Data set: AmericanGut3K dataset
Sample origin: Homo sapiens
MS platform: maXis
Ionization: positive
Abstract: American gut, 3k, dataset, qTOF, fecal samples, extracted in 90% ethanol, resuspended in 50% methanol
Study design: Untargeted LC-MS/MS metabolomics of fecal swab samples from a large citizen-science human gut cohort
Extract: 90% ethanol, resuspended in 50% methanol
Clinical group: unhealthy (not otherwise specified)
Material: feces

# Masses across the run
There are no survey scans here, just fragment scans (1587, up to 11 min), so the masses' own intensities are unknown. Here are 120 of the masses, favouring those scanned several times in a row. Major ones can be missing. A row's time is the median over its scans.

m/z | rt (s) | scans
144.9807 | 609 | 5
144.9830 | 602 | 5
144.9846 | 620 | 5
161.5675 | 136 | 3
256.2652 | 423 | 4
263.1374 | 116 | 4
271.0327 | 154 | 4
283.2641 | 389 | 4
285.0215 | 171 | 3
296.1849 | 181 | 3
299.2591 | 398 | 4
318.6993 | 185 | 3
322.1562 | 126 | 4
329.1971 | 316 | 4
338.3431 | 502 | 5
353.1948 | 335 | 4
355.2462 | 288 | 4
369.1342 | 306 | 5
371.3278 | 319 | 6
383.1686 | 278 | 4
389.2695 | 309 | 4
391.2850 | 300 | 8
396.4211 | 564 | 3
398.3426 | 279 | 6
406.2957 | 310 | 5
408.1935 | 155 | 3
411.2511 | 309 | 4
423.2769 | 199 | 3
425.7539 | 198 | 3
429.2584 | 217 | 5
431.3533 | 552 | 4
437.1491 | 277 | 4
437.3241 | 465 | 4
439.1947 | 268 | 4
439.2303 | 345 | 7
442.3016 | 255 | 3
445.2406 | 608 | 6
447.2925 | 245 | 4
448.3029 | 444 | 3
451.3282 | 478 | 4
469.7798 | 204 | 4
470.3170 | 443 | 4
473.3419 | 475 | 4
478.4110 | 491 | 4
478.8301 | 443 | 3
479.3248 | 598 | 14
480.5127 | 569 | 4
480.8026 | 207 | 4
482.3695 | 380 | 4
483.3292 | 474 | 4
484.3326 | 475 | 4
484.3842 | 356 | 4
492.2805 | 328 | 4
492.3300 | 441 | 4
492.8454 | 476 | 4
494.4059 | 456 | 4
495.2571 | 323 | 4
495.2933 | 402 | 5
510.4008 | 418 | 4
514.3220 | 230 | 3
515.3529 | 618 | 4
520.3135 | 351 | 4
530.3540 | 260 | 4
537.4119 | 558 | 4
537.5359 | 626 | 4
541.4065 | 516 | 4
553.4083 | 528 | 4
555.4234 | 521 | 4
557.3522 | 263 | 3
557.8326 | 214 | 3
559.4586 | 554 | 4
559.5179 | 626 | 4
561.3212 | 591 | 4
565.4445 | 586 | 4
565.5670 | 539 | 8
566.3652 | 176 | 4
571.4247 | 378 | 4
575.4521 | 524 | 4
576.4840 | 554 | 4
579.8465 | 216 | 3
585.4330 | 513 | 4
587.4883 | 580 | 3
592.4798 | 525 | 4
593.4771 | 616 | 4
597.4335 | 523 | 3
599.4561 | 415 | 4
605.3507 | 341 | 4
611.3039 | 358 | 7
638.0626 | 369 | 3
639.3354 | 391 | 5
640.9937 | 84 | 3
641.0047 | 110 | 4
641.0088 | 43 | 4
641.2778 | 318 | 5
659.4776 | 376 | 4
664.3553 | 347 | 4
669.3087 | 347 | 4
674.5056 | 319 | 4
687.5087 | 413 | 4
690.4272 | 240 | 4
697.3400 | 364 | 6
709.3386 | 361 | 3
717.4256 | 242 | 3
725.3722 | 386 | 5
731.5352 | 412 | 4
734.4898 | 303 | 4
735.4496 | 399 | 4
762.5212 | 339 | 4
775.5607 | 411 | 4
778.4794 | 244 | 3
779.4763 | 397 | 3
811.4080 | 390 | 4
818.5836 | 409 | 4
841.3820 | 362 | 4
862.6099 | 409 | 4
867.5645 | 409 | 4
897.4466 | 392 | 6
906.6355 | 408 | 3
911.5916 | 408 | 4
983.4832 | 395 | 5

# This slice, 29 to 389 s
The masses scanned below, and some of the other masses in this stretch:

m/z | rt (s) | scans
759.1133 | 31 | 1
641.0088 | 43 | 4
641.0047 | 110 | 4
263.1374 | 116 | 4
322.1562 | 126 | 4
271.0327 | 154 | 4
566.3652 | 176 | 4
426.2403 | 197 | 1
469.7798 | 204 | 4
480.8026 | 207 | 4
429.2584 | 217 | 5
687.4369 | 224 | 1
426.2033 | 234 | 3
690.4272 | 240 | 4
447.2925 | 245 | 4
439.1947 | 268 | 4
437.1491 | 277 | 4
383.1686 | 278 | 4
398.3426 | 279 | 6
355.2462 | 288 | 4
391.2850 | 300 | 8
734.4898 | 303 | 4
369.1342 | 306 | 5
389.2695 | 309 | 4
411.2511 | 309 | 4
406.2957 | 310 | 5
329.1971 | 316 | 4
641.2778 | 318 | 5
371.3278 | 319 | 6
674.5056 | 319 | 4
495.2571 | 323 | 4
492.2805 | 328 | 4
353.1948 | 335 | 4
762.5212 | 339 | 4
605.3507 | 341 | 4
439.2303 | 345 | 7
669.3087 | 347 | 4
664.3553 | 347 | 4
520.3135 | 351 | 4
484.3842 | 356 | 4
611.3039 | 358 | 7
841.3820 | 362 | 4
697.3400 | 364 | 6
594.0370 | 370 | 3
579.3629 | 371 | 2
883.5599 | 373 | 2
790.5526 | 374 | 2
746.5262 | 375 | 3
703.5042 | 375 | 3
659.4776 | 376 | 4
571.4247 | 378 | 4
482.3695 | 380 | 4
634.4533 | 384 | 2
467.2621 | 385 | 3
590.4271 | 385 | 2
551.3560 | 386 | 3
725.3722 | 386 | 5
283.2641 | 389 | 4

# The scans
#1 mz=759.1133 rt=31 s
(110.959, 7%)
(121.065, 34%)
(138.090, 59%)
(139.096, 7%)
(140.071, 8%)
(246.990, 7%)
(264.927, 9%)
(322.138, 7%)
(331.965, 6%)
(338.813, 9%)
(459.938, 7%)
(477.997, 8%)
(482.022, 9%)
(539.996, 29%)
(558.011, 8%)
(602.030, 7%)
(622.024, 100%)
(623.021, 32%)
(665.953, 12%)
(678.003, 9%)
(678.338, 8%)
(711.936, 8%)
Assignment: Small ions: 140.071 C7H10NO2+, 121.065 C8H9O+.

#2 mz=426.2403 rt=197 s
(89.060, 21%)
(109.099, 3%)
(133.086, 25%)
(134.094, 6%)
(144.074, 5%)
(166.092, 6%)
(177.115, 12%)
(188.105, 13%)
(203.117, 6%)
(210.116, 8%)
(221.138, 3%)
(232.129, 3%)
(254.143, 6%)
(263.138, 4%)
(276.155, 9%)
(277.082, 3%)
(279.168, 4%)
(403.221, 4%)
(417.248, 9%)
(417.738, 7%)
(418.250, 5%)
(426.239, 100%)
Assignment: Small ions: 89.060 C4H9O2+.

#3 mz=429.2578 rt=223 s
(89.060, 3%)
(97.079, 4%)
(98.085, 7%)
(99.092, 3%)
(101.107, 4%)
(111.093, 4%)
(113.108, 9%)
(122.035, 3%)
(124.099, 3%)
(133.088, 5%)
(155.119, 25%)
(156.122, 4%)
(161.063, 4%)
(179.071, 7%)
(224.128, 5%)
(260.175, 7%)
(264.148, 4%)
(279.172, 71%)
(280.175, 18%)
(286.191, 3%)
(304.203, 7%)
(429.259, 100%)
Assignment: Tentatively 3-alpha-7-beta-12-keto, CC(CCC(=O)O)C1CCC2C3C(O)CC4CC(O)CCC4(C)C3CC(=O)C12C or a related isomer (C24H38O5, [M+Na]+). This ion alone may not settle the call.
Peaks:
  179.071 C10H11O3+
  279.172 C18H24NaO+
  429.259 C24H38NaO5+ (precursor)

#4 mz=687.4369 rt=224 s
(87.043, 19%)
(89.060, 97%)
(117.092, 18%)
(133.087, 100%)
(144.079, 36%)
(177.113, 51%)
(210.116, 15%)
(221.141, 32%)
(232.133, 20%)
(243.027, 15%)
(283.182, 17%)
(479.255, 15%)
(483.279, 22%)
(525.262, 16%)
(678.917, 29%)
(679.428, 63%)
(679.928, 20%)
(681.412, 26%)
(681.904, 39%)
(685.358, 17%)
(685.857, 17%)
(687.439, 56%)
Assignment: Small ions: 89.060 C4H9O2+, 87.043 C4H7O2+.

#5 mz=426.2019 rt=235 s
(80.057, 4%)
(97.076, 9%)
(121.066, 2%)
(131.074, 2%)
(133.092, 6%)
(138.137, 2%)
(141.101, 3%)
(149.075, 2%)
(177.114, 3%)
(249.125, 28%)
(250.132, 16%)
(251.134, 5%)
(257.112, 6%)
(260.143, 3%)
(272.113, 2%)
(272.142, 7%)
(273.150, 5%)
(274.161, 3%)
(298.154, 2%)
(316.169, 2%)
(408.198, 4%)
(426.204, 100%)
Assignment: Small ions: 97.076 C5H9N2+.

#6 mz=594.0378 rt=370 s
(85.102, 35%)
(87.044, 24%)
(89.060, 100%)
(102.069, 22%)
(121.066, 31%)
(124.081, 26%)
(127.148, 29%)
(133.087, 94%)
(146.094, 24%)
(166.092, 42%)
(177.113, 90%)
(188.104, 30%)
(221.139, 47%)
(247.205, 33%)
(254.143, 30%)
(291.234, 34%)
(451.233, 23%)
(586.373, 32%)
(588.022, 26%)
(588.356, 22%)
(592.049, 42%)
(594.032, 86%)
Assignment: Small ions: 127.148 C9H19+, 89.060 C4H9O2+, 87.044 C4H7O2+, 85.102 C6H13+.

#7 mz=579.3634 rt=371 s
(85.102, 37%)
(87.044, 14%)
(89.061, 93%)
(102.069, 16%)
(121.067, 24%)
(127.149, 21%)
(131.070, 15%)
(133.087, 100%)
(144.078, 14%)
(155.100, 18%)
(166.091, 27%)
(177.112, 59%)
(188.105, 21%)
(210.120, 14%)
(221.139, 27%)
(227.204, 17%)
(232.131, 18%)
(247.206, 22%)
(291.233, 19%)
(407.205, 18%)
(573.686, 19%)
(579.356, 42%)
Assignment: Small ions: 131.070 C6H11O3+, 87.044 C4H7O2+, 85.102 C6H13+.

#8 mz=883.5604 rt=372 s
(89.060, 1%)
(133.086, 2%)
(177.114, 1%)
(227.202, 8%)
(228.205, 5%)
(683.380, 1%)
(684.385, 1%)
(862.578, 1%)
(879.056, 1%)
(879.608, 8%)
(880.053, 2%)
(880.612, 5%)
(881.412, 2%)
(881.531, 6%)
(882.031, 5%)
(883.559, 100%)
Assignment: Best ion formula, uncertain: C42H84NaO17+.

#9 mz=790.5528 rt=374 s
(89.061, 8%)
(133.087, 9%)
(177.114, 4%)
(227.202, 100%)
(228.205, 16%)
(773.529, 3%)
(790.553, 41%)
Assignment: Best ion formula, uncertain: C38H80NO15+. The call may need more than this one scan.

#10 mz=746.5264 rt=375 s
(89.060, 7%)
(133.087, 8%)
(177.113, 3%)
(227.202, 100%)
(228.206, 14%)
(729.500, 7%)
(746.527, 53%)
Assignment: Best ion formula, uncertain: C36H76NO14+. A better scan would help confirm this.

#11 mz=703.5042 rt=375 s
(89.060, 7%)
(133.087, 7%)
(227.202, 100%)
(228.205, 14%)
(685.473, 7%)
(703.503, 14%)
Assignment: Best ion formula, uncertain: C34H72NO13+. The selected precursor is its M+1 isotope peak.

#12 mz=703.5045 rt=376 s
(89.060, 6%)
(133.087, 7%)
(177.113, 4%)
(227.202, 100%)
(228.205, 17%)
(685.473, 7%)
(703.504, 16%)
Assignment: Best ion formula, uncertain: C34H72NO13+. The selected precursor is its M+1 isotope peak.

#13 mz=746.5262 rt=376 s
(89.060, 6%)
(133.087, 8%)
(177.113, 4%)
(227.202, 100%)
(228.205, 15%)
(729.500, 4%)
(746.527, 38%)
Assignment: Best ion formula, uncertain: C36H76NO14+. A better scan would help confirm this.

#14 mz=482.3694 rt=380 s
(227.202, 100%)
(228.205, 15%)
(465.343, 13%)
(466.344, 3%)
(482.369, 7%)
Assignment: Best ion formula, uncertain: C24H52NO8+. The call may need more than this one scan.

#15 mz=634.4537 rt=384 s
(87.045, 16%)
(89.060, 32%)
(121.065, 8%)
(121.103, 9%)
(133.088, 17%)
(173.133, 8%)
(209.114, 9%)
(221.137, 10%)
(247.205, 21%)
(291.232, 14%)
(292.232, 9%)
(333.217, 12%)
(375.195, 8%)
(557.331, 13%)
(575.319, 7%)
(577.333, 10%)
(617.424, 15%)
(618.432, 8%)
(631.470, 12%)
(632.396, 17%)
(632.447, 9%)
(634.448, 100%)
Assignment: Best ion formula, uncertain: C33H64NO10+.

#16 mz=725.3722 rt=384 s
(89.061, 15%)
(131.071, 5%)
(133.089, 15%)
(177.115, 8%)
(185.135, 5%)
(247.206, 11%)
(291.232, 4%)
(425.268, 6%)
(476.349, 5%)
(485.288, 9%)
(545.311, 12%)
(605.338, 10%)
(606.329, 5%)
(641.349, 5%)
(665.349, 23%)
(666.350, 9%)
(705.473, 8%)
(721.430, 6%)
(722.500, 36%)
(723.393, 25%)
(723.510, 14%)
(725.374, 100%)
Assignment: Best ion formula, uncertain: C35H58NaO14+. A better scan would help confirm this.

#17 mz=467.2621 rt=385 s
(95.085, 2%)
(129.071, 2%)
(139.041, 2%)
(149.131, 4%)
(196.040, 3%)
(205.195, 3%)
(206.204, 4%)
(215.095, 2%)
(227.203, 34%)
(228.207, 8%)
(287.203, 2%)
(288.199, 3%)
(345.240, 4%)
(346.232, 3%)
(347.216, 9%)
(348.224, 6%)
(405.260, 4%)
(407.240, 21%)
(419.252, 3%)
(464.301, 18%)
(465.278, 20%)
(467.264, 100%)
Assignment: Best ion formula, uncertain: C23H40NaO8+. A better scan would help confirm this.

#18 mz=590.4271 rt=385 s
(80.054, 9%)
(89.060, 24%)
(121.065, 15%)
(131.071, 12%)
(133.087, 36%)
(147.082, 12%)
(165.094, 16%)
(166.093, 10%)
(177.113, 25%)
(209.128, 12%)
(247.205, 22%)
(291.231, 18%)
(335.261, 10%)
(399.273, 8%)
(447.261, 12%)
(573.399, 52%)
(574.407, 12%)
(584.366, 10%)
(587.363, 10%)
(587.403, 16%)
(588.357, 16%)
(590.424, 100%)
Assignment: Composition C31H60NO9+; not identified further. A better scan would help confirm this.

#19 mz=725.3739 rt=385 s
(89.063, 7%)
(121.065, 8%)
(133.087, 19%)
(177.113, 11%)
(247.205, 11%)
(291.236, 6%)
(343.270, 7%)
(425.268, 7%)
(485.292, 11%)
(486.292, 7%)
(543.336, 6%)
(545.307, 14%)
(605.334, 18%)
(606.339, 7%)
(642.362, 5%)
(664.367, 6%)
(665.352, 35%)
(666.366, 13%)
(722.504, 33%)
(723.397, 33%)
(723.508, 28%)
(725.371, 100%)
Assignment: Best ion formula, uncertain: C35H58NaO14+. A better scan would help confirm this.

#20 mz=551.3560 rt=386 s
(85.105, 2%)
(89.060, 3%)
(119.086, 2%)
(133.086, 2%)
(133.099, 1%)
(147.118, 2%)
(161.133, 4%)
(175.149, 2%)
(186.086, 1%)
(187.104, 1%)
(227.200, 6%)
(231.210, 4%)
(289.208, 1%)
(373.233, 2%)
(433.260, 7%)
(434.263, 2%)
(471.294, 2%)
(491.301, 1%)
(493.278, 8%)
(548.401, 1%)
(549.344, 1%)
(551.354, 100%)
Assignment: Best ion formula, uncertain: C29H52NaO8+. This ion alone may not settle the call.

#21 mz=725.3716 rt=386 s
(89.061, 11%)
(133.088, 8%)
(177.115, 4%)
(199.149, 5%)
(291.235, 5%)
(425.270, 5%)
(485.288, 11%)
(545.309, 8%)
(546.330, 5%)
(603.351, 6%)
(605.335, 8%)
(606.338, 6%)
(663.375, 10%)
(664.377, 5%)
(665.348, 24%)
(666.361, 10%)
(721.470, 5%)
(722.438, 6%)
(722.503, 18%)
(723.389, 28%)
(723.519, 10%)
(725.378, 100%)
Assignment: Precursor loses C2H4O2 to 665.348, C6H12O6 to 545.309.

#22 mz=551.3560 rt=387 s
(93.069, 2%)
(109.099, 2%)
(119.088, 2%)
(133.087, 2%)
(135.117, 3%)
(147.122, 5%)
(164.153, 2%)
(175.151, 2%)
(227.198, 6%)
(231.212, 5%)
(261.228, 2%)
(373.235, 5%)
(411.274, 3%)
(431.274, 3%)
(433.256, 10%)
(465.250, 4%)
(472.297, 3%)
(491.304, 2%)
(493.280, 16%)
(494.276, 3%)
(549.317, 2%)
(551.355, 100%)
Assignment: Best ion formula, uncertain: C31H51O8+. A better scan would help confirm this.
Peaks:
  93.069 C7H9+
  135.117 C10H15+
  231.212 C17H27+
  373.235 C23H33O4+
  411.274 C23H39O6+
  433.256 C25H37O6+
  465.250 C25H37O8+
  493.280 C27H41O8+
  551.355 C31H51O8+ (precursor)

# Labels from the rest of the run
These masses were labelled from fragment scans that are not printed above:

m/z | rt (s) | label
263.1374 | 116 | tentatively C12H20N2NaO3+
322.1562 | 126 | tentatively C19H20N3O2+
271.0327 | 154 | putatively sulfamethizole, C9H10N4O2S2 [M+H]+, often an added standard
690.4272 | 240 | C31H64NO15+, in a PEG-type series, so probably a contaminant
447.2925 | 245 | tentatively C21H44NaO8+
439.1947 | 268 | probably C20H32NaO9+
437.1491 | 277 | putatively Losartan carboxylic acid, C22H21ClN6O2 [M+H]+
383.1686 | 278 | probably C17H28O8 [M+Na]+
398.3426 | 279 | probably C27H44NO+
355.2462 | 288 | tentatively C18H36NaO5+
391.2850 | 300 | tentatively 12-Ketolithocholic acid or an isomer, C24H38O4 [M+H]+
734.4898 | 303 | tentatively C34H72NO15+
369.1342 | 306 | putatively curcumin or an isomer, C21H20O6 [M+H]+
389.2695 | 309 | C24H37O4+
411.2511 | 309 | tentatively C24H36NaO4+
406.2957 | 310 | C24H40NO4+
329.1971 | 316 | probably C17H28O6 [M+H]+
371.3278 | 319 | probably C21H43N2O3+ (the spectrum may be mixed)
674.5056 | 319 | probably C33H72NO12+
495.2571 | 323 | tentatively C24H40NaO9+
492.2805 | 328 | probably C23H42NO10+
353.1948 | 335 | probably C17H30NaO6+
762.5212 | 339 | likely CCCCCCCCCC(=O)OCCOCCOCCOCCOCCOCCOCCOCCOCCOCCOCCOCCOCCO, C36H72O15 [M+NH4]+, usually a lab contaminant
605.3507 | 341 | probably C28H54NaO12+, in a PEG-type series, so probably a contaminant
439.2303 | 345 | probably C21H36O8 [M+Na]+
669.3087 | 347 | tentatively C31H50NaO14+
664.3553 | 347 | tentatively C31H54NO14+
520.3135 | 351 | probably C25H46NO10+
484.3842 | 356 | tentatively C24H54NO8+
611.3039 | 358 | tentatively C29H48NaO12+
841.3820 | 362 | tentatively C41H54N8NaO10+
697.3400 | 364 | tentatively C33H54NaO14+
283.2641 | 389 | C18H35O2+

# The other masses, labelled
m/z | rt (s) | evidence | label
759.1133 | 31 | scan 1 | no label
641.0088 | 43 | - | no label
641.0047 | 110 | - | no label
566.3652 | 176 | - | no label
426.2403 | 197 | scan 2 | no label
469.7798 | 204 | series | likely a PEG-type polymer or detergent, in a series with steps of C2H4O
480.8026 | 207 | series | likely a PEG-type polymer or detergent, in a series with steps of C2H4O
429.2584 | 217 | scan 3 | tentatively 3-alpha-7-beta-12-keto or an isomer, C24H38O5 [M+Na]+
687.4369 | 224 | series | likely a PEG-type polymer or detergent, in a series with steps of C2H4O
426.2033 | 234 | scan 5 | no label
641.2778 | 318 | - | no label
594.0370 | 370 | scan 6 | no label
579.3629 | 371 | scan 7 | no label
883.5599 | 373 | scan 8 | tentatively C42H84NaO17+
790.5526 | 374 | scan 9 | tentatively C38H80NO15+
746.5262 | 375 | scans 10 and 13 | tentatively C36H76NO14+
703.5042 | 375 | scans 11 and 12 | perhaps an isotope peak of C34H72NO13+, in a PEG-type series, so probably a contaminant
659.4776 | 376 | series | likely a PEG-type polymer or detergent, in a series with steps of C2H4O
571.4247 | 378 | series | likely a PEG-type polymer or detergent, in a series with steps of C2H4O
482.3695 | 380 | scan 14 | tentatively C24H52NO8+
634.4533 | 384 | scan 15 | tentatively C33H64NO10+, in a PEG-type series, so probably a contaminant
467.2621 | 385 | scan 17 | tentatively C23H40NaO8+
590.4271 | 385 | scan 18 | probably C31H60NO9+, in a PEG-type series, so probably a contaminant
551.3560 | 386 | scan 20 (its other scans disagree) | tentatively C29H52NaO8+
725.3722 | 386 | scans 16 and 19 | tentatively C35H58NaO14+